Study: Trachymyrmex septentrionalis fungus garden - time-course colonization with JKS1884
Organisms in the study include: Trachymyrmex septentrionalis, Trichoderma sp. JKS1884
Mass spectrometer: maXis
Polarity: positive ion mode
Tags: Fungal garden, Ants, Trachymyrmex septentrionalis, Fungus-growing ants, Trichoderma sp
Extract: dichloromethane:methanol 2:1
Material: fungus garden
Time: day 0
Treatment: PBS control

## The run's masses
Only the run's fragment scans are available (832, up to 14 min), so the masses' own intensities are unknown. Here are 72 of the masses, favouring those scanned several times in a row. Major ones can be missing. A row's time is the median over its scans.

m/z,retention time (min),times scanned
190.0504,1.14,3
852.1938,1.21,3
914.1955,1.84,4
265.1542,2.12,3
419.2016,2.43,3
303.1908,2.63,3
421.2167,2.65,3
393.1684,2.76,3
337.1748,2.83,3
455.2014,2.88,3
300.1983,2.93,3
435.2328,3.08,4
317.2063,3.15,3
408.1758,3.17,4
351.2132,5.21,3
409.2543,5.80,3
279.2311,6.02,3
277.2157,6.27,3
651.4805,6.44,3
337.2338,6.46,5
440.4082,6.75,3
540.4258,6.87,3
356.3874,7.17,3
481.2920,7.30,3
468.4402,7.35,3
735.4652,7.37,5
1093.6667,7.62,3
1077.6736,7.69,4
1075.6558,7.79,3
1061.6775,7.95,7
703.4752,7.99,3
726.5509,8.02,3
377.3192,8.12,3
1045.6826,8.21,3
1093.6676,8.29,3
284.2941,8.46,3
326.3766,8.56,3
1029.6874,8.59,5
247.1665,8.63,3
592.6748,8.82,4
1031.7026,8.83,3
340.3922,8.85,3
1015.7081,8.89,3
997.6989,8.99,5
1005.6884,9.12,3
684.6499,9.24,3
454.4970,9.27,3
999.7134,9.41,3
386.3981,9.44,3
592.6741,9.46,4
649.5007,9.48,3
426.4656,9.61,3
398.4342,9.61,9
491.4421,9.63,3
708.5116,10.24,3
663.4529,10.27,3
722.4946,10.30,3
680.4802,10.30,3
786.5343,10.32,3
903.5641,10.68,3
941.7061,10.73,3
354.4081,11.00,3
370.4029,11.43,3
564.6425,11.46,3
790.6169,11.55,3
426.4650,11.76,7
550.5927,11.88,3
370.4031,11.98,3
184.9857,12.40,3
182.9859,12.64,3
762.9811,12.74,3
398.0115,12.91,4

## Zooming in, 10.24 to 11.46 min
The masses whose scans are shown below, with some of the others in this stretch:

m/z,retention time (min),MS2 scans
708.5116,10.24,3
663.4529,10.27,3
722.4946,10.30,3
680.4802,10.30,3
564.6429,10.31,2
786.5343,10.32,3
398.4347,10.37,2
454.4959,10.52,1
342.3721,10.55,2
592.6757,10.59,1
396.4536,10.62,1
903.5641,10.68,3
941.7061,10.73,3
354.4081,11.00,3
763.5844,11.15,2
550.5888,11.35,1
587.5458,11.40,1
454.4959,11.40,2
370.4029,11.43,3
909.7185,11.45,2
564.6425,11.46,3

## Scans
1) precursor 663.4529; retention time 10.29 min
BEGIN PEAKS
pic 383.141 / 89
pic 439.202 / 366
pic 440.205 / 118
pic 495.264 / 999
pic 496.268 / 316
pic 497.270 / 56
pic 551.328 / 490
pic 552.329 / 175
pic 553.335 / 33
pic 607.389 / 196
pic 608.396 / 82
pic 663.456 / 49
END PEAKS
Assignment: Neutral formula C42H63O4P ([M+H]+); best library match Tris(2,4-di-tert-butylphenyl)phosphate, SMILES CC(C)(C)c1ccc(OP(=O)(Oc2ccc(C(C)(C)C)cc2C(C)(C)C)Oc2ccc(C(C)(C)C)cc2C(C)(C)C)c(C(C)(C)C)c1.
Assigned peaks:
- 383.141 C22H24O4P+
- 551.328 C34H48O4P+
- 663.456 C42H64O4P+ (precursor)

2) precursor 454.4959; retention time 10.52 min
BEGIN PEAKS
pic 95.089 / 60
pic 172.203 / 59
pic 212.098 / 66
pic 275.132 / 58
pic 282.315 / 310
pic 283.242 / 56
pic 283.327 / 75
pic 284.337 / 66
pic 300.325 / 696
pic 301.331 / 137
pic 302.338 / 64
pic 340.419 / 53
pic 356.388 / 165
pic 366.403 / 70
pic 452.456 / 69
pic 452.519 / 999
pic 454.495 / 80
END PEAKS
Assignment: Ion formula probably C30H64NO+. This scan alone may not settle the call.

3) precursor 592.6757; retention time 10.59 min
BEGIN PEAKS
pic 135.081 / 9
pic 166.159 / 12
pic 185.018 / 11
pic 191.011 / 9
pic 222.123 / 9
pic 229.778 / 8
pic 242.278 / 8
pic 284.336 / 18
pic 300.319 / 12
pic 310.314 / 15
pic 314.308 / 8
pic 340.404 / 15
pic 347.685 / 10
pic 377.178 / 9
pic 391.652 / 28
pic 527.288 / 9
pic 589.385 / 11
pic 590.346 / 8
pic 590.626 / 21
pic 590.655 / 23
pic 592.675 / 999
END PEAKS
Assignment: Ion formula C41H86N+; adduct and structure open. This scan alone may not settle the call.

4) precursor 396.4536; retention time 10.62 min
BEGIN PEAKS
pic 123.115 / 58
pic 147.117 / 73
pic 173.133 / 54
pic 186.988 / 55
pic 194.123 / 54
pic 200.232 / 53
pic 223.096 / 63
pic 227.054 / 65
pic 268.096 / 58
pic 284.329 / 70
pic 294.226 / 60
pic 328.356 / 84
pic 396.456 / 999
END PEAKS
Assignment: Ion formula probably C27H58N+. This scan alone may not settle the call.

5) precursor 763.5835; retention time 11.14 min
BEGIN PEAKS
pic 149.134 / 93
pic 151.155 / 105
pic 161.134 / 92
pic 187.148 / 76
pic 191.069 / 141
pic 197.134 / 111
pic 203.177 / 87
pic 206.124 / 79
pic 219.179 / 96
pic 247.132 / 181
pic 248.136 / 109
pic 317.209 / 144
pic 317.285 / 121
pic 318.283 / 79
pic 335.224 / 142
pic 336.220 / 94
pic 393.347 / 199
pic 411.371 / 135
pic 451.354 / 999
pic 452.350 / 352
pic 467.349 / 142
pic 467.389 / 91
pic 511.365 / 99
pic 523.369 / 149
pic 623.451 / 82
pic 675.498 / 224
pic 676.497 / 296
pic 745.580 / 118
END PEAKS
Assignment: Ion formula probably C44H79N2O8+.
Assigned peaks:
- 149.134 C11H17+
- 161.134 C12H17+
- 187.148 C14H19+
- 197.134 C15H17+
- 203.177 C10H23N2O2+
- 317.209 C15H29N2O5+
- 317.285 C22H37O+
- 318.283 C21H36NO+
- 335.224 C20H31O4+
- 336.220 C19H30NO4+
- 393.347 C24H45N2O2+
- 451.354 C26H47N2O4+
- 467.349 C26H47N2O5+
- 511.365 C29H51O7+
- 523.369 C30H51O7+
- 623.451 C36H63O8+
- 675.498 C39H67N2O7+
- 676.497 C40H68O8+•
- 745.580 C44H77N2O7+

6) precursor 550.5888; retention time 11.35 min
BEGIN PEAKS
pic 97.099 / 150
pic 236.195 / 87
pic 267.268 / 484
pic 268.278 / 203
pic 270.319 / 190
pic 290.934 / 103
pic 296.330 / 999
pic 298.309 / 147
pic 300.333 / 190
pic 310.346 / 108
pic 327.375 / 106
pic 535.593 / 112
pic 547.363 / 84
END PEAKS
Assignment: Ion formula probably C37H76NO+. This scan alone may not settle the call.

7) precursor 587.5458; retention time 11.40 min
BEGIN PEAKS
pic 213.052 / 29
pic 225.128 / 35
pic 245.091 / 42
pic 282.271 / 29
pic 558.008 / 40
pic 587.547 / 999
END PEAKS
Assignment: Ion formula C36H72N2NaO2+; adduct and structure open. Another ion of the same compound would help confirm this.

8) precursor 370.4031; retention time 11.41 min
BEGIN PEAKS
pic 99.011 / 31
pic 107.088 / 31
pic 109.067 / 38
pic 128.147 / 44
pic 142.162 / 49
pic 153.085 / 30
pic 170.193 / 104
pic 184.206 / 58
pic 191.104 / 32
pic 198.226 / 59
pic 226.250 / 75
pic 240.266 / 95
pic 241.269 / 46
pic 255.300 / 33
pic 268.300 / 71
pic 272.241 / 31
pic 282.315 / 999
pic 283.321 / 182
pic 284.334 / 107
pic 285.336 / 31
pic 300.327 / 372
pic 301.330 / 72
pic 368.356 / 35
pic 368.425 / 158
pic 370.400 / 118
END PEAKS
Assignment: Ion formula probably C24H52NO+. This scan alone may not settle the call.
Assigned peaks:
- 268.300 C18H38N+
- 282.315 C19H40N+
- 284.334 C19H42N+
- 300.327 C19H42NO+

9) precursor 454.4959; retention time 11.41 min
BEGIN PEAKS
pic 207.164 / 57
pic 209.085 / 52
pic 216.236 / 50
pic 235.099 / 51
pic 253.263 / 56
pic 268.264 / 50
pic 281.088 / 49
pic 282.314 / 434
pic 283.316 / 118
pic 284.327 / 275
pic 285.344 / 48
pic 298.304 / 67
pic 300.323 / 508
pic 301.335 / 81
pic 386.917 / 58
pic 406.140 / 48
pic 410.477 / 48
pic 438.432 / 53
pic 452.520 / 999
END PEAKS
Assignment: Ion formula probably C30H64NO+. This scan alone may not settle the call. Some main peaks are unassigned, so the spectrum may be mixed.

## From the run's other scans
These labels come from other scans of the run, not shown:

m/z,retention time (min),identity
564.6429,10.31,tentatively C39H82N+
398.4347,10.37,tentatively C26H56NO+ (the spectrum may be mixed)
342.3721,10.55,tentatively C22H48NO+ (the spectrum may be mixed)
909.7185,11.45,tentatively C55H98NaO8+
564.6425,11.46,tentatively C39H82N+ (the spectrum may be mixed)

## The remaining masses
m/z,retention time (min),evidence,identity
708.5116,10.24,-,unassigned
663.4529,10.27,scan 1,"putatively Tris(2,4-di-tert-butylphenyl)phosphate, C42H63O4P [M+H]+, usually a lab contaminant"
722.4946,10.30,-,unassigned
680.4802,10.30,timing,"probably [M+NH4]+ of the molecule that gives 663.4529 (putatively Tris(2,4-di-tert-butylphenyl)phosphate), usually a lab contaminant"
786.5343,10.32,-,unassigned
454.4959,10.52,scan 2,tentatively C30H64NO+
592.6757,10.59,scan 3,probably C41H86N+
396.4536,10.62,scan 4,tentatively C27H58N+
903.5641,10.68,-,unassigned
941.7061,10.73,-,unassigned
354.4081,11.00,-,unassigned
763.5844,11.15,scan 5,tentatively C44H79N2O8+
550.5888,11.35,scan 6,tentatively C37H76NO+
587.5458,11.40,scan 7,probably C36H72N2NaO2+
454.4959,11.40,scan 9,tentatively C30H64NO+ (the spectrum may be mixed)
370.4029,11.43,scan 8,tentatively C24H52NO+

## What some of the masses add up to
- At 10.27 min, 2 masses probably come from one molecule, putatively Tris(2,4-di-tert-butylphenyl)phosphate (C42H63O4P), usually a lab contaminant: 663.4529 [M+H]+ and 680.4802 [M+NH4]+.